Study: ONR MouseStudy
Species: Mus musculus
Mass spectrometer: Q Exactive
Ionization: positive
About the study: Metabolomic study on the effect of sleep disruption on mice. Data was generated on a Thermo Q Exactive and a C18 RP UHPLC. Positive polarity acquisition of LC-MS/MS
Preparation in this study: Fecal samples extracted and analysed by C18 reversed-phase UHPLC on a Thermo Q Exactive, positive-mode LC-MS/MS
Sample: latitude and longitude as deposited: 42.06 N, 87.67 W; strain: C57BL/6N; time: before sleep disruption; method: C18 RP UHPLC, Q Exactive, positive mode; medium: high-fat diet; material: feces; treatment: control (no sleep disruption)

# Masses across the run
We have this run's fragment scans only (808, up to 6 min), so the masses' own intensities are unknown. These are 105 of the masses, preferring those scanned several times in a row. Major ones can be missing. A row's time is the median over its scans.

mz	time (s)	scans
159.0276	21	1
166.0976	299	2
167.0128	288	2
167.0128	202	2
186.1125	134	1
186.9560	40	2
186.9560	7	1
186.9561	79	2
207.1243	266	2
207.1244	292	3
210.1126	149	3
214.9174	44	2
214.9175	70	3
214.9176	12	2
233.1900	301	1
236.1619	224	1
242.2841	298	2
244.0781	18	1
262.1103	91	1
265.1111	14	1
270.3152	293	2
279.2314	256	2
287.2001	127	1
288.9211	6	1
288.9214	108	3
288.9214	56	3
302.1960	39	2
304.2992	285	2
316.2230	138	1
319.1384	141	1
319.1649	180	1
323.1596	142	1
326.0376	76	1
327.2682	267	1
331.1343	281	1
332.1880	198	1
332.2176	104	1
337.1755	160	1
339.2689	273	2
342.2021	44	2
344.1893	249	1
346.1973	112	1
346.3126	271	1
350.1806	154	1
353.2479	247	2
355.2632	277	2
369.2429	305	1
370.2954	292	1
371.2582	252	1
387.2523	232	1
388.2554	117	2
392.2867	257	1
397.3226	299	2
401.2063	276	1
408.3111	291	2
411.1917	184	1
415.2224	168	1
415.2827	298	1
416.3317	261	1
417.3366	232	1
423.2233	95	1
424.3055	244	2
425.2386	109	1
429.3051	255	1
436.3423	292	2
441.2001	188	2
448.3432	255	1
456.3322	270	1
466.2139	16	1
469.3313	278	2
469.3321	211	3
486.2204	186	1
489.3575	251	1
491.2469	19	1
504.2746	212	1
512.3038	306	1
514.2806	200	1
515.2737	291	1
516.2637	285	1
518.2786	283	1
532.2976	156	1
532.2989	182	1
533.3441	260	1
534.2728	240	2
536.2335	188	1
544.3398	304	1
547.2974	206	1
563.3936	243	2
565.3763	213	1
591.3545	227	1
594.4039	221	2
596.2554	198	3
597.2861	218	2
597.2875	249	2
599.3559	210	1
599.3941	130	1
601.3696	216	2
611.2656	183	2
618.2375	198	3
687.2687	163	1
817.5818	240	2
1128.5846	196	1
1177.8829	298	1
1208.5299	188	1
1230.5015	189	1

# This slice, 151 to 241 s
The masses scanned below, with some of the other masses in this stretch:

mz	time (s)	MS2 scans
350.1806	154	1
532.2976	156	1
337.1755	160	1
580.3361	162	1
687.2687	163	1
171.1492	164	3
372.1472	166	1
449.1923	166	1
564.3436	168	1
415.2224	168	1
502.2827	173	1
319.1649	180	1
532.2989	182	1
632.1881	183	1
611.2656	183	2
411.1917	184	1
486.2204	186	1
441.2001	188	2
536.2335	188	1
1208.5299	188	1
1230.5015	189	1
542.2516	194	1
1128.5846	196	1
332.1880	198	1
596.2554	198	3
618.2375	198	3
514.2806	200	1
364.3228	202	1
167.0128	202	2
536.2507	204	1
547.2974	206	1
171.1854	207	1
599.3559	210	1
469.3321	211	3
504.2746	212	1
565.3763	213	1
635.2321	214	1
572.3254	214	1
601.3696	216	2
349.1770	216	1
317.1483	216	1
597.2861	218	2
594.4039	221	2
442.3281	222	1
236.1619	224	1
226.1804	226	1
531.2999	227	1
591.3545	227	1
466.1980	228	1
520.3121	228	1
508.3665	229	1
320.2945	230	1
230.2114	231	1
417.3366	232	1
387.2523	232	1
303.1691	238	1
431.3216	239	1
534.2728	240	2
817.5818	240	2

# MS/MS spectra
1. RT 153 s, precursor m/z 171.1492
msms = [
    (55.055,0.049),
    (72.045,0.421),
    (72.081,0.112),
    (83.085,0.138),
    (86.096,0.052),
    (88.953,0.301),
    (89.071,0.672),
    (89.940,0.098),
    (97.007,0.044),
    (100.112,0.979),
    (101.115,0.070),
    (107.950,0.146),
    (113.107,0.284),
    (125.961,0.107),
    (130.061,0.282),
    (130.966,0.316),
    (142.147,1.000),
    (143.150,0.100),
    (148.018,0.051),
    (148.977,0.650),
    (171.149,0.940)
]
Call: C9H19N2O+; most likely C9H18N2O as [M+H]+. No structure assigned. (p = 0.89).
Assigned peaks:
55.055: C4H7+ (loss of C5H12N2O)
72.045: C3H6NO+ (loss of C6H13N)
72.081: C4H10N+ (loss of C5H9NO)
83.085: C6H11+ (loss of C3H8N2O)
86.096: C5H12N+ (loss of C4H7NO)
89.071: C3H9N2O+ (loss of C6H10)
100.112: C6H14N+ (loss of C3H5NO)
113.107: C6H13N2+ (loss of C3H6O)
171.149: C9H19N2O+ (precursor)
Structure candidates for C9H18N2O [M+H]+, most likely first:
3-Cyclohexyl-1,1-dimethylurea, CN(C)C(=O)NC1CCCCC1 (32%)
1-Cyclohexyl-3-ethylurea, CCNC(=O)NC1CCCCC1 (4%)
something else (64%)

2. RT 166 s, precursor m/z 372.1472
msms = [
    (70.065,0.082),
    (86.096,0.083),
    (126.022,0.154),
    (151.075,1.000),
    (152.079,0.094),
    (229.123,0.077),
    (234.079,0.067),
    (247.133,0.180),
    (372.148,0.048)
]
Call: C17H26NO6S+; most likely C17H25NO6S as [M+H]+. No structure assigned. (p = 0.89). Class: Benzopyrans.
Assigned peaks:
70.065: C4H8N+
86.096: C5H12N+
126.022: C2H8NO3S+
151.075: C9H11O2+
229.123: C15H17O2+
234.079: C9H16NO4S+ (loss of C8H10O2)
247.133: C15H19O3+ (loss of C2H7NO3S)
372.148: C17H26NO6S+ (precursor)
Structure candidates for C17H25NO6S [M+H]+, most likely first:
Cc1c(O)cc2c(c1C)OC(C)(CCC(=O)NCCS(=O)(=O)O)CC2 (in silico) (19%)
something else (81%)

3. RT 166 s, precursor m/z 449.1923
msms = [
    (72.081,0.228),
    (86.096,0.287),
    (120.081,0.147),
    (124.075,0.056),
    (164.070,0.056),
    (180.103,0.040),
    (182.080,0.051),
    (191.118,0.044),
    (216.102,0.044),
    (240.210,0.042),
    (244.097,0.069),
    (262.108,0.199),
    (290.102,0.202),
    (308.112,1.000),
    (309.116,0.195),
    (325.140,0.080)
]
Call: By mass alone: 120.081 C8H10N+, 86.096 C5H12N+, 72.081 C4H10N+.

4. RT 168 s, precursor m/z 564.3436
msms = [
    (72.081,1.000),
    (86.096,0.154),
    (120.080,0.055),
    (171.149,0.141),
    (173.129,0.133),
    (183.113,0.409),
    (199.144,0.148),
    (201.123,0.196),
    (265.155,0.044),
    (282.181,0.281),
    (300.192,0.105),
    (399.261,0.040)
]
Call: Ranked ion formulas (unconfirmed): C33H46N3O5+ 0.14. By mass alone: 173.129 C8H17N2O2+, 120.080 C8H10N+, 86.096 C5H12N+, 72.081 C4H10N+.

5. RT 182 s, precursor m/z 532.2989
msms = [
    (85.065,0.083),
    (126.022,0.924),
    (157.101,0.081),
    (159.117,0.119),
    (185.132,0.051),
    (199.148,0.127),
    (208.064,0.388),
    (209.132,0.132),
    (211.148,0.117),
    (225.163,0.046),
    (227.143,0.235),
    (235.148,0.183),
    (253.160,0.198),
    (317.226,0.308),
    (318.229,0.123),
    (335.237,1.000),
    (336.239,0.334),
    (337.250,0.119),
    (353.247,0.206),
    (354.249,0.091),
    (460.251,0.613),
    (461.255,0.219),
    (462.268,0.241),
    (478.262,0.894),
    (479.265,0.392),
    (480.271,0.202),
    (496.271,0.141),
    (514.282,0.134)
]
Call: By mass alone: 159.117 C12H15+, 157.101 C12H13+, 85.065 C5H9O+.

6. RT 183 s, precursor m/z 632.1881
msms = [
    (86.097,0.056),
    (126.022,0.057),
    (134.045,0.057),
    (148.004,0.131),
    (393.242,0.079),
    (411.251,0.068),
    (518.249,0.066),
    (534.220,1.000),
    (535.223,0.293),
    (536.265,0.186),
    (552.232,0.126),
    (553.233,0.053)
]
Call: Neutral losses: SO3 to 552.232. By mass alone: 86.097 C5H12N+.

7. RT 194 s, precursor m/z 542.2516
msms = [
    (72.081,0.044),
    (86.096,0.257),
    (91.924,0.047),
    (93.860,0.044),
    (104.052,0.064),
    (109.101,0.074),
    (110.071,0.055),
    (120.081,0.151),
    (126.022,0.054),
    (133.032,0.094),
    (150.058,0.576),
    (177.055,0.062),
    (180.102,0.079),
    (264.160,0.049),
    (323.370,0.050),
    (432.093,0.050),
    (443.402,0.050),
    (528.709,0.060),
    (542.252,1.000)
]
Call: By mass alone: 120.081 C8H10N+, 110.071 C5H8N3+, 109.101 C8H13+, 86.096 C5H12N+, 72.081 C4H10N+.

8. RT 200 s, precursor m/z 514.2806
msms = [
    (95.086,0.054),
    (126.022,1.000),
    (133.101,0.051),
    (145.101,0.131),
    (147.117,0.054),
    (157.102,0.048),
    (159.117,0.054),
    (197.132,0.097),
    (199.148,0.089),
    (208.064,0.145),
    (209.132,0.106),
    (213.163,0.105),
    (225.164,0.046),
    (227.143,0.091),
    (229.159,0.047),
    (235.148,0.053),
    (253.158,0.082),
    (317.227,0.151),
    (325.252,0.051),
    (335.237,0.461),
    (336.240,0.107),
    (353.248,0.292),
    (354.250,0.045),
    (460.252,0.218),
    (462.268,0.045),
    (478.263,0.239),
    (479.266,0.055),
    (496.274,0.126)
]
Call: Tentatively 7-oxo-taurodeoxycholate, CC(CCC(=O)NCCS(=O)(=O)O)C1CCC2C3C(=O)CC4CC(O)CCC4(C)C3CC(O)C12C (C26H43NO7S, [M+H]+). (p = 0.52). Class: Steroids and steroid derivatives.
Assigned peaks:
95.086: C7H11+
126.022: C2H8NO3S+
133.101: C10H13+
145.101: C11H13+
147.117: C11H15+
157.102: C12H13+
159.117: C12H15+
197.132: C15H17+
199.148: C15H19+
208.064: C7H14NO4S+
209.132: C16H17+
213.163: C16H21+
225.164: C17H21+
227.143: C16H19O+
229.159: C16H21O+
235.148: C18H19+
253.158: C18H21O+
317.227: C24H29+
325.252: C23H33O+
335.237: C24H31O+
353.248: C24H33O2+
460.252: C26H38NO4S+ (loss of 3 H2O)
478.263: C26H40NO5S+ (loss of 2 H2O)
496.274: C26H42NO6S+ (loss of H2O)
Structure candidates for C26H43NO7S [M+H]+, most likely first:
7-oxo-taurodeoxycholate, CC(CCC(=O)NCCS(=O)(=O)O)C1CCC2C3C(=O)CC4CC(O)CCC4(C)C3CC(O)C12C (52%)
something else (48%)

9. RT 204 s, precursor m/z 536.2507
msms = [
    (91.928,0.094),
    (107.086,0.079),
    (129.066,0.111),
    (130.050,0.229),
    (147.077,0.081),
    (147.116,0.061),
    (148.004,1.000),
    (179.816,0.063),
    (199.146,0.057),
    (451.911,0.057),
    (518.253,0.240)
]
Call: By mass alone: 147.116 C11H15+, 147.077 C5H11N2O3+, 130.050 C5H8NO3+, 129.066 C5H9N2O2+, 107.086 C8H11+.

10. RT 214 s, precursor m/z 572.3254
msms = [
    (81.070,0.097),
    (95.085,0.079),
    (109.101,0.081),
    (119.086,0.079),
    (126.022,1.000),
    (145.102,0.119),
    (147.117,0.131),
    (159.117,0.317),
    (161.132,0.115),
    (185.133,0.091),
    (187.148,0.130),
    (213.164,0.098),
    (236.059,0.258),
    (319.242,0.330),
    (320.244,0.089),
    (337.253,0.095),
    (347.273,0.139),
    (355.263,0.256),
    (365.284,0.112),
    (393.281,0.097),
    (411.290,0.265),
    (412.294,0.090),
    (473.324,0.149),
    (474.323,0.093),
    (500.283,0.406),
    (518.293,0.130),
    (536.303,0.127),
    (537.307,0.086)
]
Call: C29H50NO8S+; most likely C29H49NO8S as [M+H]+. No structure assigned. (p = 0.72). Class: Steroids and steroid derivatives.
Assigned peaks:
81.070: C6H9+
95.085: C7H11+
109.101: C8H13+
119.086: C9H11+
126.022: C2H8NO3S+
145.102: C11H13+
147.117: C11H15+
159.117: C12H15+
161.132: C12H17+
185.133: C14H17+
187.148: C14H19+
213.164: C16H21+
236.059: C8H14NO5S+
347.273: C26H35+
355.263: C24H35O2+
365.284: C26H37O+
411.290: C27H39O3+
500.283: C29H42NO4S+
518.293: C29H44NO5S+ (loss of 3 H2O)
536.303: C29H46NO6S+ (loss of 2 H2O)

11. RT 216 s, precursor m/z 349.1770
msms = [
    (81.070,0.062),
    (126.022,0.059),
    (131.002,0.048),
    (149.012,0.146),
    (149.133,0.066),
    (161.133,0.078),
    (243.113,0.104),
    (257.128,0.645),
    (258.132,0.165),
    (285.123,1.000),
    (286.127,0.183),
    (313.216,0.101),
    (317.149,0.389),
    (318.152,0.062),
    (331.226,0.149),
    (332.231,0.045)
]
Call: C18H25N2O5+; most likely C18H24N2O5 as [M+H]+. No structure assigned. (p = 0.90).
Assigned peaks:
81.070: C6H9+
149.133: C11H17+
161.133: C12H17+ (loss of C6H8N2O5)
243.113: C14H15N2O2+ (loss of C4H10O3)
257.128: C15H17N2O2+ (loss of C3H8O3)
285.123: C16H17N2O3+
317.149: C17H21N2O4+ (loss of CH4O)

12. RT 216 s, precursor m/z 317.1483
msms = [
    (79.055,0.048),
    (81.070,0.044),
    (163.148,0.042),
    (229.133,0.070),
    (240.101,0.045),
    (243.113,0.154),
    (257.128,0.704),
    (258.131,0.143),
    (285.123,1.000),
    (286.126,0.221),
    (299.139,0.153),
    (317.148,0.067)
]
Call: C17H21N2O4+; most likely C17H20N2O4 as [M+H]+. No structure assigned. (p = 0.87).
Assigned peaks:
79.055: C6H7+
81.070: C6H9+
229.133: C14H17N2O+ (loss of C3H4O3)
240.101: C15H14NO2+ (loss of C2H7NO2)
243.113: C14H15N2O2+ (loss of C3H6O2)
257.128: C15H17N2O2+ (loss of C2H4O2)
285.123: C16H17N2O3+ (loss of CH4O)
299.139: C17H19N2O3+ (loss of H2O)
317.148: C17H21N2O4+ (precursor)

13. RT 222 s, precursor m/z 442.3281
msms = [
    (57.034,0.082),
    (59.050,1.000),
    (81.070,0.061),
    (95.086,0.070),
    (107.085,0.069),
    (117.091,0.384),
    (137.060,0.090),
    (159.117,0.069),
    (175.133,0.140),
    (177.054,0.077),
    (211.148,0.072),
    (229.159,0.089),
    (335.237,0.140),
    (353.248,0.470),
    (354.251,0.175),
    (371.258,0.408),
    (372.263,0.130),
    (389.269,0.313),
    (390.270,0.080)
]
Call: Ranked ion formulas (unconfirmed): C23H44N3O5+ 0.21; C21H49NO6P+ 0.18. By mass alone: 159.117 C12H15+, 117.091 C6H13O2+, 107.085 C8H11+, 95.086 C7H11+, 81.070 C6H9+, 59.050 C3H7O+, 57.034 C3H5O+.

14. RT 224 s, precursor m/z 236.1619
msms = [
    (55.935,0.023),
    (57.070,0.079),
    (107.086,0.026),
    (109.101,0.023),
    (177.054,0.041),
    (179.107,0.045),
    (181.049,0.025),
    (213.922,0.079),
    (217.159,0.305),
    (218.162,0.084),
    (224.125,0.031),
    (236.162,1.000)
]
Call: By mass alone: 109.101 C8H13+, 57.070 C4H9+.

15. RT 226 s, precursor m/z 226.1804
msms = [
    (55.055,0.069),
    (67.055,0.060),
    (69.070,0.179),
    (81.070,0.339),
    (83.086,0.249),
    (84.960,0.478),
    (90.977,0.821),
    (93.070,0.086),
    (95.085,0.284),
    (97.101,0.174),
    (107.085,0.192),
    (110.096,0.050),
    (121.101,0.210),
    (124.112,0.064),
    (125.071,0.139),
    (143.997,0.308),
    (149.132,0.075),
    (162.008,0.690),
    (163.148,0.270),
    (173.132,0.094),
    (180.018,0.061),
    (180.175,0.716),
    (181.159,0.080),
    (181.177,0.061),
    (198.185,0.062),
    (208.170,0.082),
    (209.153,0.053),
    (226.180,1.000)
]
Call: Ion formula probably C13H24NO2+. (p = 0.80).
Assigned peaks:
55.055: C4H7+ (loss of C9H17NO2)
67.055: C5H7+ (loss of C8H17NO2)
69.070: C5H9+ (loss of C8H15NO2)
81.070: C6H9+ (loss of C7H15NO2)
83.086: C6H11+ (loss of C7H13NO2)
93.070: C7H9+ (loss of C6H15NO2)
95.085: C7H11+ (loss of C6H13NO2)
97.101: C7H13+ (loss of C6H11NO2)
107.085: C8H11+ (loss of C5H13NO2)
110.096: C7H12N+ (loss of C6H12O2)
121.101: C9H13+ (loss of C4H11NO2)
124.112: C8H14N+ (loss of C5H10O2)
149.132: C11H17+ (loss of C2H7NO2)
163.148: C12H19+ (loss of CH5NO2)
173.132: C13H17+ (loss of 2 H2O + NH3)
180.175: C12H22N+ (loss of CH2O2)
181.159: C12H21O+ (loss of CH3NO)
198.185: C12H24NO+ (loss of CO)
208.170: C13H22NO+ (loss of H2O)
209.153: C13H21O2+ (loss of NH3)
226.180: C13H24NO2+ (precursor)

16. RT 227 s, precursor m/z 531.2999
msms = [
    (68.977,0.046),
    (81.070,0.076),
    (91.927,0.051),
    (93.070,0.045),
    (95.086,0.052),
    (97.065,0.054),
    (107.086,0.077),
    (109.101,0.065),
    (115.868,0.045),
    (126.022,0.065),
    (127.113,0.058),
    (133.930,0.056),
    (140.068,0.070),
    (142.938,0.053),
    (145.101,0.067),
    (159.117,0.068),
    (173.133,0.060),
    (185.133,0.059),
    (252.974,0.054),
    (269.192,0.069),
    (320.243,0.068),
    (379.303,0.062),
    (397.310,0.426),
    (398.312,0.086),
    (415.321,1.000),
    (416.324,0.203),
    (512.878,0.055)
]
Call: By mass alone: 173.133 C13H17+, 159.117 C12H15+, 145.101 C11H13+, 109.101 C8H13+, 107.086 C8H11+, 95.086 C7H11+, 81.070 C6H9+.

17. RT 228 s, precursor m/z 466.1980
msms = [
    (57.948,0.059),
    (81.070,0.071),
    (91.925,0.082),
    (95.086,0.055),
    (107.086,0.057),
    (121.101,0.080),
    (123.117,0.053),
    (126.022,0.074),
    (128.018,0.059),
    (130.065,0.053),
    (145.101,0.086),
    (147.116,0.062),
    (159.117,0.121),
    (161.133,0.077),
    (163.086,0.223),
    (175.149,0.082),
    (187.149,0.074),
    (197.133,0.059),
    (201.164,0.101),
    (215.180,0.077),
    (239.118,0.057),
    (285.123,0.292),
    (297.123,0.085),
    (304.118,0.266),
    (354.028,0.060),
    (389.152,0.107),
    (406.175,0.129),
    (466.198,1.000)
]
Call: By mass alone: 161.133 C12H17+, 159.117 C12H15+, 147.116 C11H15+, 145.101 C11H13+, 130.065 C9H8N+, 123.117 C9H15+, 121.101 C9H13+, 107.086 C8H11+, 95.086 C7H11+, 81.070 C6H9+.

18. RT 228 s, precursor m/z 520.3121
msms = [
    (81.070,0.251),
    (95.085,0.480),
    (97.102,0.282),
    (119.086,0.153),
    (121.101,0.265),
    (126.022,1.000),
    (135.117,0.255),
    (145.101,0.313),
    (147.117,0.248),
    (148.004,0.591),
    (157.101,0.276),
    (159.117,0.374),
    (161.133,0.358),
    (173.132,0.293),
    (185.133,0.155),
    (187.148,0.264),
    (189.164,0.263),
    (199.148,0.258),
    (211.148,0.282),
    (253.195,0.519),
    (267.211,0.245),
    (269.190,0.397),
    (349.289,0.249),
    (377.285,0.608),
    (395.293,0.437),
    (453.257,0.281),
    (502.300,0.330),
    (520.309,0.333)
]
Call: By mass alone: 173.132 C13H17+, 161.133 C12H17+, 159.117 C12H15+, 157.101 C12H13+, 147.117 C11H15+, 145.101 C11H13+, 135.117 C10H15+, 121.101 C9H13+, 119.086 C9H11+, 97.102 C7H13+, 95.085 C7H11+, 81.070 C6H9+.

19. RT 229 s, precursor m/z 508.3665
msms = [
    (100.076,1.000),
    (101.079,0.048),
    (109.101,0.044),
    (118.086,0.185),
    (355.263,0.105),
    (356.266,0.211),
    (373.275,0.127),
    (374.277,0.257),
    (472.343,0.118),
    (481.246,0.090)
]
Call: Tentatively Val-CA, CC(C)C(NC(=O)CCC(C)C1CCC2C3C(O)CC4CC(O)CCC4(C)C3CC(O)C12C)C(=O)O or a related isomer (C29H49NO6, [M+H]+). (p = 0.51). Class: Steroids and steroid derivatives.
Assigned peaks:
100.076: C5H10NO+
109.101: C8H13+
118.086: C5H12NO2+
373.275: C24H37O3+ (loss of C5H13NO3)
472.343: C29H46NO4+ (loss of 2 H2O)

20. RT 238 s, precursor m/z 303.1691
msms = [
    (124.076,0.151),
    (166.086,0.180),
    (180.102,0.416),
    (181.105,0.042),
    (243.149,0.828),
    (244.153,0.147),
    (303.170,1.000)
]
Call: C17H23N2O3+; most likely C17H22N2O3 as [M+H]+. No structure assigned. (p = 0.89). Class: Tetrapyrroles and derivatives.
Assigned peaks:
124.076: C7H10NO+ (loss of C10H13NO2)
166.086: C9H12NO2+ (loss of C8H11NO)
180.102: C10H14NO2+ (loss of C7H9NO)
243.149: C15H19N2O+ (loss of C2H4O2)
303.170: C17H23N2O3+ (precursor)
Structure candidates for C17H22N2O3 [M+H]+, most likely first:
CCC1=C(C)C(=O)NC1=Cc1[nH]c(C)c(CCC(=O)O)c1C (17%)
CCC1=C(C)C(=O)NC1=Cc1[nH]c(C)c(CC(=O)OC)c1C (4%)
C=CC1=C(C)C(Cc2[nH]cc(CCC(=O)OC)c2C)NC1=O (4%)
something else (75%)

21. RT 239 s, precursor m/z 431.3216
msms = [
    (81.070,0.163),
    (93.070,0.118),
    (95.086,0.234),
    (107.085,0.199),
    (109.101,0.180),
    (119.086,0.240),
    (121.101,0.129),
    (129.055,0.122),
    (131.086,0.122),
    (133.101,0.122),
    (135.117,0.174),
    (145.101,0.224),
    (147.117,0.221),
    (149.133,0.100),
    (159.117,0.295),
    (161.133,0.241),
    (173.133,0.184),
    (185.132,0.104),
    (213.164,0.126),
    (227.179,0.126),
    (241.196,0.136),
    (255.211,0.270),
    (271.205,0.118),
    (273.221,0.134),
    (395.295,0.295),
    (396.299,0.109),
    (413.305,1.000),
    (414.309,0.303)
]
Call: By mass alone: 173.133 C13H17+, 161.133 C12H17+, 159.117 C12H15+, 149.133 C11H17+, 147.117 C11H15+, 145.101 C11H13+, 135.117 C10H15+, 133.101 C10H13+, 131.086 C10H11+, 129.055 C6H9O3+, 121.101 C9H13+, 119.086 C9H11+, 109.101 C8H13+, 107.085 C8H11+, 95.086 C7H11+, 93.070 C7H9+, 81.070 C6H9+.

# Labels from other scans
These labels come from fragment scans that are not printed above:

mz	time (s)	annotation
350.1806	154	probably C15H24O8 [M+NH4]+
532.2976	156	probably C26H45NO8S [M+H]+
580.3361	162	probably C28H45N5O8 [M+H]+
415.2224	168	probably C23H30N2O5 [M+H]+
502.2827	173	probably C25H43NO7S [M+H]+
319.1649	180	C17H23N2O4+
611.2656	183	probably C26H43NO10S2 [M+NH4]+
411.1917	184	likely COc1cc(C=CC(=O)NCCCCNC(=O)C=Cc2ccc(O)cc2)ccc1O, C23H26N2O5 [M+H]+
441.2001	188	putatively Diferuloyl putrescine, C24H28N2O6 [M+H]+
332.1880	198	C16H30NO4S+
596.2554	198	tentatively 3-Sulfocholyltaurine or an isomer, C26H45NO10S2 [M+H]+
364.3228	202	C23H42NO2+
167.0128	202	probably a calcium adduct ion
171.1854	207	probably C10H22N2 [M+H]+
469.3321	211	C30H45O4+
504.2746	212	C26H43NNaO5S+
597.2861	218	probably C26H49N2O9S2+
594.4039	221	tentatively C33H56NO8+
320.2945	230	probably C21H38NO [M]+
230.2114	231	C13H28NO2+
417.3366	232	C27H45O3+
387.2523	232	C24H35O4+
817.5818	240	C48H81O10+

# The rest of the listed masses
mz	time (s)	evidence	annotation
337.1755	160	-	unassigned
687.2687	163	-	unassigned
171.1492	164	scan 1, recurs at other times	probably C9H18N2O [M+H]+ (perhaps background, or a peak's tail)
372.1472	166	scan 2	probably C17H25NO6S [M+H]+
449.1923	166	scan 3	unassigned
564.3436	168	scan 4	unassigned
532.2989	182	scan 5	unassigned
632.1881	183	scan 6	unassigned
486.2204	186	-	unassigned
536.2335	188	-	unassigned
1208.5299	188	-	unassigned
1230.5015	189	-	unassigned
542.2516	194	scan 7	unassigned
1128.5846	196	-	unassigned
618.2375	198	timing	probably [M+Na]+ of the molecule that gives 596.2554 (tentatively 3-Sulfocholyltaurine or an isomer)
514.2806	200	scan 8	tentatively 7-oxo-taurodeoxycholate, C26H43NO7S [M+H]+
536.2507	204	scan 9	unassigned
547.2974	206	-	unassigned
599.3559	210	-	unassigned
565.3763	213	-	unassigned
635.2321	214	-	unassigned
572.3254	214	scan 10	probably C29H49NO8S [M+H]+
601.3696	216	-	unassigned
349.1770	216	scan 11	probably C18H24N2O5 [M+H]+
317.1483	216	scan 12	probably C17H20N2O4 [M+H]+
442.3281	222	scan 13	unassigned
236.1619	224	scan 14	unassigned
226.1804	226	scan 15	tentatively C13H24NO2+
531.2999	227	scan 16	unassigned
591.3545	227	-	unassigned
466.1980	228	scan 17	unassigned
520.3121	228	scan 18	unassigned
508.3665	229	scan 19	tentatively Val-CA or an isomer, C29H49NO6 [M+H]+
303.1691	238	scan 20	probably C17H22N2O3 [M+H]+
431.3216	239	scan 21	unassigned
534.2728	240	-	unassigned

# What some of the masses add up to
- At 198 s, 2 masses probably come from one molecule, tentatively 3-Sulfocholyltaurine or an isomer (C26H45NO10S2): 596.2554 [M+H]+ and 618.2375 [M+Na]+.